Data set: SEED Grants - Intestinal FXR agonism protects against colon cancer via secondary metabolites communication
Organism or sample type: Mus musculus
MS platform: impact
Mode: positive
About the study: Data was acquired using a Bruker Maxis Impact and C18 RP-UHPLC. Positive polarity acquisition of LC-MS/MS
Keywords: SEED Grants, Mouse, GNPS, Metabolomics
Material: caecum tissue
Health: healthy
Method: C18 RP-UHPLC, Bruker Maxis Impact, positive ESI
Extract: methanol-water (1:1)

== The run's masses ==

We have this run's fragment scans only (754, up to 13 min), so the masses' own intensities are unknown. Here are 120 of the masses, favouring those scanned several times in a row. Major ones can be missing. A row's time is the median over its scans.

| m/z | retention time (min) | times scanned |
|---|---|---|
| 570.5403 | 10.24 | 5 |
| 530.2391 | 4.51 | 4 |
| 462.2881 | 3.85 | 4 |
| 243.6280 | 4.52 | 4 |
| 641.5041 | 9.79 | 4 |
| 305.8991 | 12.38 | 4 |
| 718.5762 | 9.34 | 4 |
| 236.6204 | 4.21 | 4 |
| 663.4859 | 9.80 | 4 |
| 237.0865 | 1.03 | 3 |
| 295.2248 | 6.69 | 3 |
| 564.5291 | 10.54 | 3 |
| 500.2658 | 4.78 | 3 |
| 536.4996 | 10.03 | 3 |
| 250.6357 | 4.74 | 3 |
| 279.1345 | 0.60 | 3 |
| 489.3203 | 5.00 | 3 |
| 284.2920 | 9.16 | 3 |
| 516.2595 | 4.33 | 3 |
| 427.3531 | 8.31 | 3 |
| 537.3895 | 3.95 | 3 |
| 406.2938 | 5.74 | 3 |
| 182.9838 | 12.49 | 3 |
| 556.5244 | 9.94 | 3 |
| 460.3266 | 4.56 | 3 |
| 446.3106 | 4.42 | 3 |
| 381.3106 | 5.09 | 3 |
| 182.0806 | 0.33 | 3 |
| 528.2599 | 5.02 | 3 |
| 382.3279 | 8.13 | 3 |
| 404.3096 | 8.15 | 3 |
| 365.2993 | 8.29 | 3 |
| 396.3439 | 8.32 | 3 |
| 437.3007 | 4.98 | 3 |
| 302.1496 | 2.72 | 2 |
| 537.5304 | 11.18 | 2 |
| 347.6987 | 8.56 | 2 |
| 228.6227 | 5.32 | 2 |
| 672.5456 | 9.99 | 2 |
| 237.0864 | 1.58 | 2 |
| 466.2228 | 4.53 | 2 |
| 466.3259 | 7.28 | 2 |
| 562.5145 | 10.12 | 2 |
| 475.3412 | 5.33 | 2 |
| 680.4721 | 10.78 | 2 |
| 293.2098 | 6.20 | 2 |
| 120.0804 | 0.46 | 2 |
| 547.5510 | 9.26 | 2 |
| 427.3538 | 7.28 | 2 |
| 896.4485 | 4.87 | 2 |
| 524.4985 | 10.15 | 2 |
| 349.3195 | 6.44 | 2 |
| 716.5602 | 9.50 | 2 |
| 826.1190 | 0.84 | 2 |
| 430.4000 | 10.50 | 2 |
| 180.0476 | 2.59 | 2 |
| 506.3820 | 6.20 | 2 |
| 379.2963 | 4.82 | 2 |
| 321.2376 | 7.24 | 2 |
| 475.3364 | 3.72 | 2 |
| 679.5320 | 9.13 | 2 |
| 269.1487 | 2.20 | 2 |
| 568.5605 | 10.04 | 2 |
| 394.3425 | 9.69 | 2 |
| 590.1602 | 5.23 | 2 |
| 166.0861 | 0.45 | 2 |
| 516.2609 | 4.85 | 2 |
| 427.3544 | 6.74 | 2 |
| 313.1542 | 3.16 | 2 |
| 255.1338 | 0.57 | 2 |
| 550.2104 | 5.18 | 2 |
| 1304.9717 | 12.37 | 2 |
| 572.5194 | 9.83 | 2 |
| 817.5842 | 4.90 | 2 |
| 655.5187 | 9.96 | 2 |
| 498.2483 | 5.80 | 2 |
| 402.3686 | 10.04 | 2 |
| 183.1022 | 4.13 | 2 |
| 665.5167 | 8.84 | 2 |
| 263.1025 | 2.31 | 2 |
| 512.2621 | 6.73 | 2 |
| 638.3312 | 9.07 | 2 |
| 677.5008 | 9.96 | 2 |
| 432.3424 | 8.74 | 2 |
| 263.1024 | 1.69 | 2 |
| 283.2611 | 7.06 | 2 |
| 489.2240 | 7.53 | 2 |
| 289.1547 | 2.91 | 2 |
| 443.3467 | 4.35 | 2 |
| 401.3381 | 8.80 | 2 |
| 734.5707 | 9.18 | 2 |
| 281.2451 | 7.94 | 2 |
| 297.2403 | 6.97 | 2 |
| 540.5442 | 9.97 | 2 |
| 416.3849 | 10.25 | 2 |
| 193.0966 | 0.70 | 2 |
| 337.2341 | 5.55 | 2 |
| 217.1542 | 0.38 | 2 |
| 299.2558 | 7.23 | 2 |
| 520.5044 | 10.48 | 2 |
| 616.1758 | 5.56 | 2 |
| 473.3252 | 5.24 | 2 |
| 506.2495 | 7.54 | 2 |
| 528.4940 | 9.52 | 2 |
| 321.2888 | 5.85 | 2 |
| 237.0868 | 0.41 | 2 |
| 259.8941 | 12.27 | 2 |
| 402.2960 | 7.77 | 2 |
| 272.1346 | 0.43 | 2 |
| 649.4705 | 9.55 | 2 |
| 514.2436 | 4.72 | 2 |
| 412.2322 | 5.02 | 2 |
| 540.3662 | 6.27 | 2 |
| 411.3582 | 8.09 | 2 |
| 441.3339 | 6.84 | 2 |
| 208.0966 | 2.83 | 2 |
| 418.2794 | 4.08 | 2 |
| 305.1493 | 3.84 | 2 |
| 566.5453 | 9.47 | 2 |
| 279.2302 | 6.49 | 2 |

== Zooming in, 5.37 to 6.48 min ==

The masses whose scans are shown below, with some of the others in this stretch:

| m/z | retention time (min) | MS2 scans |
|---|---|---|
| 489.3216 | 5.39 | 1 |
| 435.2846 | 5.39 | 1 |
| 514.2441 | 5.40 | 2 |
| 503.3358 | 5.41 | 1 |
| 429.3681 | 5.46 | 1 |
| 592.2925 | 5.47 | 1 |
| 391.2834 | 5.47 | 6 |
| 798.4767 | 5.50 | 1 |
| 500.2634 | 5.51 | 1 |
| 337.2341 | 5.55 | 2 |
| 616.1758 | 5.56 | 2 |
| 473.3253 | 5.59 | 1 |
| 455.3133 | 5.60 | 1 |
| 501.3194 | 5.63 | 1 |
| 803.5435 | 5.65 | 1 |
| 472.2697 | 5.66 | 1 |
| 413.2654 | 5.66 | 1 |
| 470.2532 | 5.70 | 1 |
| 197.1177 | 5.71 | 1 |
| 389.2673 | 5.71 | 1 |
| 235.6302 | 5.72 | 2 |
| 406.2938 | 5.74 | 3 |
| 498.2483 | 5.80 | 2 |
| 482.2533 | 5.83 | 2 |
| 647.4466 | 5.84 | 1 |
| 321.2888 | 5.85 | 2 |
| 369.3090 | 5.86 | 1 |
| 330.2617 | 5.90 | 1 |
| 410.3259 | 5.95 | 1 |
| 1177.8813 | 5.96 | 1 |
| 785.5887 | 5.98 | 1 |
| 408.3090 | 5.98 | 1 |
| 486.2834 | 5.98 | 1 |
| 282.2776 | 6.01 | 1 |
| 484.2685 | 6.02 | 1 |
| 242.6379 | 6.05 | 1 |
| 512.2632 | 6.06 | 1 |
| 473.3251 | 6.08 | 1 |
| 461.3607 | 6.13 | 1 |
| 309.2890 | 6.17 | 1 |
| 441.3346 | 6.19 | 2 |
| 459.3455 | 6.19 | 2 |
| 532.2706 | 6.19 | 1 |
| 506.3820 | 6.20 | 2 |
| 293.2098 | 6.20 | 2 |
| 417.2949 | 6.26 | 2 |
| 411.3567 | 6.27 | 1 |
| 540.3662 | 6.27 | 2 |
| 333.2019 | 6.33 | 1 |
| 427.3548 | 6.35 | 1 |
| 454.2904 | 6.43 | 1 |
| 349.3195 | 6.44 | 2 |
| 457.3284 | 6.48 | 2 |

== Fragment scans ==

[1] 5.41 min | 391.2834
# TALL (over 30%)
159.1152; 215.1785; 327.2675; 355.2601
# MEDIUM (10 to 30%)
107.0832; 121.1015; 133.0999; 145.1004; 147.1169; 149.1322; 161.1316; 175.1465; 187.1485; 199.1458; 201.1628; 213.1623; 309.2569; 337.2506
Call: Putatively 12-Ketolithocholic acid (C24H38O4, [M+H]+): CC(CCC(=O)O)C1CCC2C3CCC4CC(O)CCC4(C)C3CC(=O)C12C. Class: Lipids and lipid-like molecules / Steroids and steroid derivatives.
Peak formulas, by exact mass:
  107.0832 C8H11+
  121.1015 C9H13+
  133.0999 C10H13+
  145.1004 C11H13+
  147.1169 C11H15+
  149.1322 C11H17+
  159.1152 C12H15+
  161.1316 C12H17+
  175.1465 C13H19+
  187.1485 C14H19+
  199.1458 C15H19+
  201.1628 C15H21+
  213.1623 C16H21+
  215.1785 C16H23+
  309.2569 C23H33+
  327.2675 C23H35O+
  337.2506 C24H33O+
  355.2601 C24H35O2+

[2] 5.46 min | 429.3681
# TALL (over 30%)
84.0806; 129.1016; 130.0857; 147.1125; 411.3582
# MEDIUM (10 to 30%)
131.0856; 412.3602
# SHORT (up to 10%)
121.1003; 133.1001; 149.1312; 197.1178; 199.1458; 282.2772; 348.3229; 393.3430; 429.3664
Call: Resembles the [M+H]+ spectrum of 3-hydroxytetradecanoyl lysine (CCCCCCCCCCCC(O)CC(=O)NC(CCCCN)C(=O)O, m/z 373.3061); the precursor differs by +C4H8. That gives C24H48N2O4 ([M+H]+). The formula is firmer than the structure.
Peak formulas, by exact mass:
  84.0806 C5H10N+
  121.1003 C9H13+
  129.1016 C6H13N2O+
  130.0857 C6H12NO2+
  147.1125 C6H15N2O2+
  149.1312 C11H17+
  348.3229 C23H42NO+
  393.3430 C24H45N2O2+
  411.3582 C24H47N2O3+
  429.3664 C24H49N2O4+ precursor

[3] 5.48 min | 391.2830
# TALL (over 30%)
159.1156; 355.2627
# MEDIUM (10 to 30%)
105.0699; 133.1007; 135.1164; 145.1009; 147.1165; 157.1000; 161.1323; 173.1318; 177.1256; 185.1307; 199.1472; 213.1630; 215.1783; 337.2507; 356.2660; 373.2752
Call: C24H39O4+; most likely C24H38O4 as [M+H]+. No structure assigned. Likely class: Steroids and steroid derivatives.
Peak formulas, by exact mass:
  105.0699 C8H9+
  133.1007 C10H13+
  135.1164 C10H15+
  145.1009 C11H13+
  147.1165 C11H15+
  157.1000 C12H13+
  159.1156 C12H15+
  161.1323 C12H17+
  173.1318 C13H17+
  177.1256 C12H17O+
  185.1307 C14H17+
  199.1472 C15H19+
  213.1630 C16H21+
  215.1783 C16H23+
  337.2507 C24H33O+
  355.2627 C24H35O2+
  373.2752 C24H37O3+
Candidates for C24H38O4 [M+H]+, with the chance of each:
  9% CC(CCC(=O)O)C1CCC2C3CC(=O)C4CC(O)CCC4(C)C3CCC12C
  5% 3beta,7beta-Dihydroxychol-5-en-24-oic Acid, CC(CCC(=O)O)C1CCC2C3C(O)C=C4CC(O)CCC4(C)C3CCC12C
  86% something else

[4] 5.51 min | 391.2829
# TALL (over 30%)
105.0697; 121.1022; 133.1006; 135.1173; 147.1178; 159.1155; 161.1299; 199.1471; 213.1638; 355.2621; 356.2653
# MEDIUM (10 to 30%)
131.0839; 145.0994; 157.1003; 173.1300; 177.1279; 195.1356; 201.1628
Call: C24H39O4+; most likely C24H38O4 as [M+H]+. No structure assigned. Likely class: Steroids and steroid derivatives.
Peak formulas, by exact mass:
  105.0697 C8H9+
  121.1022 C9H13+
  131.0839 C10H11+
  133.1006 C10H13+
  135.1173 C10H15+
  145.0994 C11H13+
  147.1178 C11H15+
  157.1003 C12H13+
  159.1155 C12H15+
  161.1299 C12H17+
  173.1300 C13H17+
  177.1279 C12H17O+
  195.1356 C12H19O2+
  199.1471 C15H19+
  201.1628 C15H21+
  213.1638 C16H21+
  355.2621 C24H35O2+
Candidates, with the chance of each:
  16% CC(CCC(=O)O)C1CCC2C3CC(=O)C4CC(O)CCC4(C)C3CCC12C as [M+H]+
  6% 3beta,7beta-Dihydroxychol-5-en-24-oic Acid, CC(CCC(=O)O)C1CCC2C3C(O)C=C4CC(O)CCC4(C)C3CCC12C as [M+H]+
  4% Muricholic acid, CC(CCC(=O)O)C1CCC2C3C(O)C(O)C4CC(O)CCC4(C)C3CCC12C as [M+H-H2O]+
  4% 12alpha-hydroxy-3-oxo-5beta-cholan-24-oate, CC(CCC(=O)O)C1CCC2C3CCC4CC(=O)CCC4(C)C3CC(O)C12C as [M+H]+
  70% something else

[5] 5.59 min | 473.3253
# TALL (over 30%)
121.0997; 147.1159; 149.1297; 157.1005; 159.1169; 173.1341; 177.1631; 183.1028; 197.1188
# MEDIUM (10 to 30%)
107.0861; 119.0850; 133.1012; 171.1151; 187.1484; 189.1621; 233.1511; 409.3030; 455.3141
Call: Composition C29H45O5+; not identified further.
Peak formulas, by exact mass:
  107.0861 C8H11+
  119.0850 C9H11+
  121.0997 C9H13+
  133.1012 C10H13+
  147.1159 C11H15+
  157.1005 C12H13+
  159.1169 C12H15+
  171.1151 C13H15+
  177.1631 C13H21+
  183.1028 C10H15O3+
  187.1484 C14H19+
  189.1621 C14H21+
  233.1511 C15H21O2+
  455.3141 C29H43O4+

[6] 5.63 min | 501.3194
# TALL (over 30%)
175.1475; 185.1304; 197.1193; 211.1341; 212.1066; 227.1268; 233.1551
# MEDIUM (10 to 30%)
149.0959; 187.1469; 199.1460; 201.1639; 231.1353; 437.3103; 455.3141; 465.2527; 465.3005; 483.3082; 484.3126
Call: Composition C30H45O6+; not identified further.
Peak formulas, by exact mass:
  149.0959 C10H13O+
  175.1475 C13H19+
  185.1304 C14H17+
  187.1469 C14H19+
  199.1460 C15H19+
  201.1639 C15H21+
  211.1341 C12H19O3+
  227.1268 C12H19O4+
  231.1353 C15H19O2+
  233.1551 C15H21O2+
  455.3141 C29H43O4+
  465.3005 C30H41O4+
  483.3082 C30H43O5+

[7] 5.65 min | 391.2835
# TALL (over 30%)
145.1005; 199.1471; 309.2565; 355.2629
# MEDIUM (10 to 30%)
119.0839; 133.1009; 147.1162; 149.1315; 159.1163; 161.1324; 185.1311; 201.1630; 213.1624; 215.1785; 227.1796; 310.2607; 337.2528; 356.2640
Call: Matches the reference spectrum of 12-Ketolithocholic acid. Formula C24H38O4, ion [M+H]+, structure C(C)(CCC(=O)O)C1CCC2C3CCC4CC(O)CCC4(C)C3CC(=O)C12C. Compound class: Lipids and lipid-like molecules > Steroids and steroid derivatives.
Peak formulas, by exact mass:
  119.0839 C9H11+
  133.1009 C10H13+
  145.1005 C11H13+
  147.1162 C11H15+
  149.1315 C11H17+
  159.1163 C12H15+
  161.1324 C12H17+
  185.1311 C14H17+
  199.1471 C15H19+
  201.1630 C15H21+
  213.1624 C16H21+
  215.1785 C16H23+
  227.1796 C17H23+
  309.2565 C23H33+
  337.2528 C24H33O+
  355.2629 C24H35O2+

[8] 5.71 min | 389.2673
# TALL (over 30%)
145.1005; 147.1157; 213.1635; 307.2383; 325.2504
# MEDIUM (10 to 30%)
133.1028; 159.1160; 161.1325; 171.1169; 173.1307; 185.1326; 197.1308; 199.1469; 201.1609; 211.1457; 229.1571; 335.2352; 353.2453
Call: Composition C24H37O4+; not identified further. Likely class: Steroids and steroid derivatives.
Peak formulas, by exact mass:
  145.1005 C11H13+
  147.1157 C11H15+
  159.1160 C12H15+
  161.1325 C12H17+
  171.1169 C13H15+
  173.1307 C13H17+
  185.1326 C14H17+
  197.1308 C15H17+
  199.1469 C15H19+
  201.1609 C15H21+
  211.1457 C16H19+
  213.1635 C16H21+
  229.1571 C16H21O+
  307.2383 C23H31+
  325.2504 C23H33O+
  335.2352 C24H31O+
  353.2453 C24H33O2+

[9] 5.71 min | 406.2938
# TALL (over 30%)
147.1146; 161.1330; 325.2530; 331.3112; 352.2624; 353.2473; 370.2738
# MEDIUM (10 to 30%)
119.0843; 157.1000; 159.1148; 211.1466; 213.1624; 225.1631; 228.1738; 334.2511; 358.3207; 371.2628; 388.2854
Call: Composition C24H40NO4+; not identified further. Likely class: Steroids and steroid derivatives.
Peak formulas, by exact mass:
  119.0843 C9H11+
  147.1146 C11H15+
  157.1000 C12H13+
  159.1148 C12H15+
  161.1330 C12H17+
  211.1466 C16H19+
  213.1624 C16H21+
  228.1738 C16H22N+
  325.2530 C23H33O+
  334.2511 C24H32N+
  352.2624 C24H34NO+
  353.2473 C24H33O2+
  370.2738 C24H36NO2+
  388.2854 C24H38NO3+

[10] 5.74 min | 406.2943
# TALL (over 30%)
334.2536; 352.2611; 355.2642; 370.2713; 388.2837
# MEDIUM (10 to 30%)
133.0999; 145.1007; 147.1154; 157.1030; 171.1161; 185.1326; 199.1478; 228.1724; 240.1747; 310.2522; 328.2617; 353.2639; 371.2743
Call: Composition C24H40NO4+; not identified further. Likely class: Steroids and steroid derivatives.
Peak formulas, by exact mass:
  133.0999 C10H13+
  145.1007 C11H13+
  147.1154 C11H15+
  171.1161 C13H15+
  185.1326 C14H17+
  199.1478 C15H19+
  228.1724 C16H22N+
  310.2522 C22H32N+
  328.2617 C22H34NO+
  334.2536 C24H32N+
  352.2611 C24H34NO+
  370.2713 C24H36NO2+
  388.2837 C24H38NO3+
Candidates for C24H39NO4 [M+H]+, with the chance of each:
  17% CC(CCC(=O)O)C1CCC2C3C(=NO)CC4CC(O)CCC4(C)C3CCC12C
  7% CC(CCC(=O)O)C1CCC2C3CCC4CC(O)CCC4(C)C3CC(=O)NC12C
  3% CC(CCC(=O)O)C1CCC2C3CCC4CC(O)CCC4(C)C3CC(=NO)C12C (in silico)
  73% something else

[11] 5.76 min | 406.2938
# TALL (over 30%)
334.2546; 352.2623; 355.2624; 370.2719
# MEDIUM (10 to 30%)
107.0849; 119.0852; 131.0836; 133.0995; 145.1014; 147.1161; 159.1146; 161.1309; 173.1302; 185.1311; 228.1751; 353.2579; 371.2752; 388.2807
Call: Composition C24H40NO4+; not identified further. Likely class: Steroids and steroid derivatives.
Peak formulas, by exact mass:
  107.0849 C8H11+
  119.0852 C9H11+
  131.0836 C10H11+
  133.0995 C10H13+
  145.1014 C11H13+
  147.1161 C11H15+
  159.1146 C12H15+
  161.1309 C12H17+
  173.1302 C13H17+
  185.1311 C14H17+
  228.1751 C16H22N+
  334.2546 C24H32N+
  352.2623 C24H34NO+
  370.2719 C24H36NO2+
  388.2807 C24H38NO3+
Candidates for C24H39NO4 [M+H]+, with the chance of each:
  7% CC(CCC(=O)O)C1CCC2C3CCC4CC(O)CCC4(C)C3CC(=O)NC12C
  6% CC(CCC(=O)O)C1CCC2C3C(=NO)CC4CC(O)CCC4(C)C3CCC12C
  4% CC(CCC(N)=O)C1CCC2C3C(O)CC4CC(O)CCC4(C)C3CC(=O)C12C
  83% something else

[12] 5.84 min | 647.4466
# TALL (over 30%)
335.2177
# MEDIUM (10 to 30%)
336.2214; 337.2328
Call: Composition C36H64NaO8+; not identified further.

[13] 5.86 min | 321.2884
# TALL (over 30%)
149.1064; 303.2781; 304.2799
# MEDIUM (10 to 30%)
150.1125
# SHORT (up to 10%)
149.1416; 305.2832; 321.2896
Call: Composition C20H37N2O+; not identified further.
Peak formulas, by exact mass:
  149.1064 C9H13N2+
  303.2781 C20H35N2+
  321.2896 C20H37N2O+ precursor

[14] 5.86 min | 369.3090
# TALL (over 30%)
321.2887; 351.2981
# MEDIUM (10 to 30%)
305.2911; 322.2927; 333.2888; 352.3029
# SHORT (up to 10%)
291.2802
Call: C21H41N2O3+; most likely C21H40N2O3 as [M+H]+. No structure assigned.
Peak formulas, by exact mass:
  291.2802 C19H35N2+
  305.2911 C20H37N2+
  321.2887 C20H37N2O+
  333.2888 C21H37N2O+
  351.2981 C21H39N2O2+

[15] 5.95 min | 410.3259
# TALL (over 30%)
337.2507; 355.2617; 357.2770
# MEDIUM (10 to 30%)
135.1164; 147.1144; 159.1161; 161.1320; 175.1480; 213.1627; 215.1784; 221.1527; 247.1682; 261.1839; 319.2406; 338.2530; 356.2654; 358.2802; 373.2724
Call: [M+NH4]+ of C24H40O4: Deoxycholic acid, CC(CCC(=O)O)C1CCC2C3CCC4CC(O)CCC4(C)C3CC(O)C12C, or an isomer much like it. Much of the strong signal is not assigned to this ion.

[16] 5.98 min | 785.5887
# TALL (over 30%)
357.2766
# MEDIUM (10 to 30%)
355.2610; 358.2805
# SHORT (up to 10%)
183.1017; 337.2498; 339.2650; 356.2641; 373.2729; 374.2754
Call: Elutes with scan 15, and together they fit one molecule, C24H40O4, as [M+NH4]+ there and [2M+H]+ here. The ion is then C48H81O8+.
Peak formulas, by exact mass:
  183.1017 C10H15O3+
  337.2498 C24H33O+
  339.2650 C24H35O+
  355.2610 C24H35O2+
  357.2766 C24H37O2+
  373.2729 C24H37O3+

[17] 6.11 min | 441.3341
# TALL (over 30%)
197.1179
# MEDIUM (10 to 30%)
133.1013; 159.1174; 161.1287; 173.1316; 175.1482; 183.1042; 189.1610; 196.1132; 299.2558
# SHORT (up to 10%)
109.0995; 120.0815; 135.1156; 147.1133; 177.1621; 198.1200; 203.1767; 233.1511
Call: Composition C29H45O3+; not identified further.
Peak formulas, by exact mass:
  109.0995 C8H13+
  133.1013 C10H13+
  135.1156 C10H15+
  159.1174 C12H15+
  173.1316 C13H17+
  175.1482 C13H19+
  177.1621 C13H21+
  189.1610 C14H21+
  197.1179 C11H17O3+
  203.1767 C15H23+
  233.1511 C15H21O2+
  299.2558 C18H35O3+
Candidates for C29H44O3 [M+H]+, with the chance of each:
  14% Akebonic Acid, C=C1CCC2(C(=O)O)CCC3(C)C(=CCC4C5(C)CCC(O)C(C)(C)C5CCC43C)C2C1
  5% Pfaffic acid, CC12CCC3(C(=O)O)C(C1)C1=CCC4C5(C)CCC(O)C(C)(C)C5CCC4(C)C1(C)CC23
  81% something else

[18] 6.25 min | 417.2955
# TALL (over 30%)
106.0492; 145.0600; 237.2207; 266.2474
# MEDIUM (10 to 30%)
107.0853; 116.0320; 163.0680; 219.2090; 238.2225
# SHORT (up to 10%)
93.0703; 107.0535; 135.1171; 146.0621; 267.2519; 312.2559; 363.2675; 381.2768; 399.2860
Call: C21H41N2O6+; most likely C21H40N2O6 as [M+H]+. No structure assigned.
Peak formulas, by exact mass:
  93.0703 C7H9+
  106.0492 C3H8NO3+
  107.0853 C8H11+
  116.0320 C4H6NO3+
  135.1171 C10H15+
  145.0600 C5H9N2O3+
  219.2090 C16H27+
  237.2207 C16H29O+
  266.2474 C17H32NO+
  381.2768 C21H37N2O4+
  399.2860 C21H39N2O5+
Candidates for C21H40N2O6 [M+H]+, with the chance of each:
  13% CCCCCCCCCCCCCC(O)CC(=O)NCC(=O)NC(CO)C(=O)O (in silico)
  7% CC(C)CCCCCCCCCCC(O)CC(=O)NCC(=O)NC(CO)C(=O)O (in silico)
  80% something else

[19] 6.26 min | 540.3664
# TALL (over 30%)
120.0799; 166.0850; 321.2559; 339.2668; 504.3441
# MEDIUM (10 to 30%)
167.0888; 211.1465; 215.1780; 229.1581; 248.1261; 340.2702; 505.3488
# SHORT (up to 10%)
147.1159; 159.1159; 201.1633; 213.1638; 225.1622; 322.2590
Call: Level 2: Phe-DCA | C33H49NO5 | [M+H]+ | CC(CCC(=O)NC(Cc1ccccc1)C(=O)O)C1CCC2C3CCC4CC(O)CCC4(C)C3CC(O)C12C The isomer Phenylalanine conjugated chenodeoxycholic acid (CC(CCC(=O)NC(Cc1ccccc1)C(=O)O)C1CCC2C3C(O)CC4CC(O)CCC4(C)C3CCC12C) fits about as well.
Peak formulas, by exact mass:
  120.0799 C8H10N+
  147.1159 C11H15+
  159.1159 C12H15+
  166.0850 C9H12NO2+
  201.1633 C15H21+
  211.1465 C16H19+
  213.1638 C16H21+
  215.1780 C16H23+
  225.1622 C17H21+
  229.1581 C16H21O+
  248.1261 C14H18NO3+
  321.2559 C24H33+
  339.2668 C24H35O+
  504.3441 C33H46NO3+

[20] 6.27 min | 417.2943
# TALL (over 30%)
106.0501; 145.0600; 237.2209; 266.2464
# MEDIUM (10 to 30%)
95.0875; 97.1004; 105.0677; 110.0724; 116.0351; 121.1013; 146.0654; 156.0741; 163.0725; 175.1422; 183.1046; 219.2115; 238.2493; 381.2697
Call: C21H41N2O6+; most likely C21H40N2O6 as [M+H]+. No structure assigned. Likely class: Carboxylic acids and derivatives.
Peak formulas, by exact mass:
  97.1004 C7H13+
  105.0677 C8H9+
  106.0501 C3H8NO3+
  116.0351 C4H6NO3+
  121.1013 C9H13+
  145.0600 C5H9N2O3+
  175.1422 C8H19N2O2+
  219.2115 C16H27+
  237.2209 C16H29O+
  238.2493 C16H32N+
  266.2464 C17H32NO+
  381.2697 C21H37N2O4+
Candidates for C21H40N2O6 [M+H]+, with the chance of each:
  18% CCCCCCCCCCCCCC(O)CC(=O)NCC(=O)NC(CO)C(=O)O (in silico)
  4% CC(C)CCCCCCCCCCC(O)CC(=O)NCC(=O)NC(CO)C(=O)O (in silico)
  78% something else

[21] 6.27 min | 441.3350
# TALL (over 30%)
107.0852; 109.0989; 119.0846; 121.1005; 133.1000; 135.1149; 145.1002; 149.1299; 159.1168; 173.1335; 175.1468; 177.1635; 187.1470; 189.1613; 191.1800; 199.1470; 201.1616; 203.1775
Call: Composition C29H45O3+; not identified further.
Peak formulas, by exact mass:
  107.0852 C8H11+
  109.0989 C8H13+
  119.0846 C9H11+
  121.1005 C9H13+
  133.1000 C10H13+
  135.1149 C10H15+
  145.1002 C11H13+
  149.1299 C11H17+
  159.1168 C12H15+
  173.1335 C13H17+
  175.1468 C13H19+
  177.1635 C13H21+
  187.1470 C14H19+
  189.1613 C14H21+
  191.1800 C14H23+
  199.1470 C15H19+
  201.1616 C15H21+
  203.1775 C15H23+

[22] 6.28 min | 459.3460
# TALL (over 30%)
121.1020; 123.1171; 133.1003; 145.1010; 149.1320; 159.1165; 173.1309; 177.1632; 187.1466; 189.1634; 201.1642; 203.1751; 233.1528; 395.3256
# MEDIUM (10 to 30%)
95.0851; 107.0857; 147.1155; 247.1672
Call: C29H47O4+; most likely C29H46O4 as [M+H]+. No structure assigned. Likely class: Prenol lipids.
Peak formulas, by exact mass:
  95.0851 C7H11+
  107.0857 C8H11+
  121.1020 C9H13+
  123.1171 C9H15+
  133.1003 C10H13+
  145.1010 C11H13+
  147.1155 C11H15+
  149.1320 C11H17+
  159.1165 C12H15+
  173.1309 C13H17+
  177.1632 C13H21+
  187.1466 C14H19+
  189.1634 C14H21+
  201.1642 C15H21+
  233.1528 C15H21O2+
  247.1672 C16H23O2+
  395.3256 C28H43O+

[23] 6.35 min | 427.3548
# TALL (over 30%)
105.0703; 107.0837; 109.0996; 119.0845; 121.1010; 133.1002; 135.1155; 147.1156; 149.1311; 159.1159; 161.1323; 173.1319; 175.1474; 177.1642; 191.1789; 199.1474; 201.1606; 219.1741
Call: Composition C29H47O2+; not identified further.
Peak formulas, by exact mass:
  105.0703 C8H9+
  107.0837 C8H11+
  109.0996 C8H13+
  119.0845 C9H11+
  121.1010 C9H13+
  133.1002 C10H13+
  135.1155 C10H15+
  147.1156 C11H15+
  149.1311 C11H17+
  159.1159 C12H15+
  161.1323 C12H17+
  173.1319 C13H17+
  175.1474 C13H19+
  177.1642 C13H21+
  191.1789 C14H23+
  199.1474 C15H19+
  201.1606 C15H21+
  219.1741 C15H23O+

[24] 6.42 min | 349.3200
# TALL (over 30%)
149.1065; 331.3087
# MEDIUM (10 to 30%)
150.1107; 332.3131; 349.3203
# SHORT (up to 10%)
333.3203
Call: C22H41N2O+; most likely C22H40N2O as [M+H]+. No structure assigned.
Peak formulas, by exact mass:
  149.1065 C9H13N2+
  331.3087 C22H39N2+
  349.3203 C22H41N2O+ precursor

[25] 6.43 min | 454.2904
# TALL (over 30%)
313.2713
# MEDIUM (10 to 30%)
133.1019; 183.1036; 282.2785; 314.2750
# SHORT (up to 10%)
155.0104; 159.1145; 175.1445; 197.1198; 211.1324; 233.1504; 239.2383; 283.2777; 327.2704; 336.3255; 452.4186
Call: LPE 16:0, C21H44NO7P, [M+H]+; lysophosphatidylethanolamine by its class-specific fragments. The spectrum gives chain length, not branching or attachment site.
Peak formulas, by exact mass:
  133.1019 C10H13+
  159.1145 C12H15+
  211.1324 C12H19O3+
  233.1504 C15H21O2+
  239.2383 C16H31O+
  282.2785 C18H36NO+
  313.2713 C19H37O3+

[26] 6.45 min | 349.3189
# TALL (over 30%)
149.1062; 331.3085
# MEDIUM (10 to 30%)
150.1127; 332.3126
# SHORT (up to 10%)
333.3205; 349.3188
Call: C22H41N2O+; most likely C22H40N2O as [M+H]+. No structure assigned.
Peak formulas, by exact mass:
  149.1062 C9H13N2+
  331.3085 C22H39N2+
  349.3188 C22H41N2O+ precursor

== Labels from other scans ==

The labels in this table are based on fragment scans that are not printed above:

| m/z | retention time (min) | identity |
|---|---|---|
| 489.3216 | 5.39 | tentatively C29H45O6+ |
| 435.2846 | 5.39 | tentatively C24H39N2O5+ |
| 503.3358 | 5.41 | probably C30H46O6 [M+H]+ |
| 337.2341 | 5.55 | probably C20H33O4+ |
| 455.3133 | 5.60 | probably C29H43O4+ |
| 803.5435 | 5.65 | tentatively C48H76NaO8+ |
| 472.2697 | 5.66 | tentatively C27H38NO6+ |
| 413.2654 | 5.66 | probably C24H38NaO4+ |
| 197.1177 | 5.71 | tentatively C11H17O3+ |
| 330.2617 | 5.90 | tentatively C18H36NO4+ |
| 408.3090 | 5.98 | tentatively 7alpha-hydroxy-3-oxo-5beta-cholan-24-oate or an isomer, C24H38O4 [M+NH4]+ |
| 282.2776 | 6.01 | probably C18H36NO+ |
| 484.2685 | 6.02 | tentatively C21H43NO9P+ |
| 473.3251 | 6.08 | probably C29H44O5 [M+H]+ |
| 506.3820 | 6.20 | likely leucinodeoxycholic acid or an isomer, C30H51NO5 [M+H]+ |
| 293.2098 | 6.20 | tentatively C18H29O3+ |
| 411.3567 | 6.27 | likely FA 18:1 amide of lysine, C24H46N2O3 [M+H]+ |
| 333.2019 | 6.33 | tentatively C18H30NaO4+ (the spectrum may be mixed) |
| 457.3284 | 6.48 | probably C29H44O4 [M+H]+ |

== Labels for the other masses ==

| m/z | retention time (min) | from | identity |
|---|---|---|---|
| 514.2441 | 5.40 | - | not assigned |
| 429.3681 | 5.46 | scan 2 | probably C24H48N2O4 [M+H]+ |
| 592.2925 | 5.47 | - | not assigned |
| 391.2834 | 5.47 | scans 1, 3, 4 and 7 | putatively 12-Ketolithocholic acid, C24H38O4 [M+H]+ |
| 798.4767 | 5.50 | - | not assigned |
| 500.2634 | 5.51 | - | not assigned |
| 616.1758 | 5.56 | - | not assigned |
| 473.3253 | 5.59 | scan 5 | C29H45O5+ |
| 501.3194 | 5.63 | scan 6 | C30H45O6+ |
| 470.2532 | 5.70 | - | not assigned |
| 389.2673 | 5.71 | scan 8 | C24H37O4+ |
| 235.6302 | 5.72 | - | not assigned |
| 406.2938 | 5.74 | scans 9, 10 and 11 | C24H40NO4+ |
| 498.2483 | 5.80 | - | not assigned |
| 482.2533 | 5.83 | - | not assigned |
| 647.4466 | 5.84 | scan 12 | C36H64NaO8+ |
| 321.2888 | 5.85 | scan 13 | C20H37N2O+ |
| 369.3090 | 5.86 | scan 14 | probably C21H40N2O3 [M+H]+ |
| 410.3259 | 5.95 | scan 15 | likely Deoxycholic acid or an isomer, C24H40O4 [M+NH4]+ (the spectrum may be mixed) |
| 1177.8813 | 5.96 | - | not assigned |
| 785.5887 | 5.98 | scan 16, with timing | probably [2M+H]+ of the molecule that gives 410.3259 (likely Deoxycholic acid or an isomer) |
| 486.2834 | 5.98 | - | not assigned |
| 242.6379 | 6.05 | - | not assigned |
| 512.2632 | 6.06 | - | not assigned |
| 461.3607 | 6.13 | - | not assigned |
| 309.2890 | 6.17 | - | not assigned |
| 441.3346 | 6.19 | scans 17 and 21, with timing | probably [M+H-H2O]+ of the molecule that gives 459.3455 (C29H46O4) |
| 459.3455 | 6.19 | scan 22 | probably C29H46O4 [M+H]+ |
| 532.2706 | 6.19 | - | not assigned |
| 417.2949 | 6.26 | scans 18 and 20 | probably C21H40N2O6 [M+H]+ |
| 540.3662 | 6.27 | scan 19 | putatively Phe-DCA or an isomer, C33H49NO5 [M+H]+ |
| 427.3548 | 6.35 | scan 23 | C29H47O2+ |
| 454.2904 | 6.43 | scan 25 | LPE 16:0, C21H44NO7P [M+H]+ |
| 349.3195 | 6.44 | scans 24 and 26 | probably C22H40N2O [M+H]+ |

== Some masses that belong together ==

- At 5.95 min, 2 masses probably come from one molecule, likely Deoxycholic acid or an isomer (C24H40O4): 410.3259 [M+NH4]+ and 785.5887 [2M+H]+.
- At 6.19 min, 2 masses probably come from one molecule, C29H46O4: 459.3455 [M+H]+ and 441.3346 [M+H-H2O]+.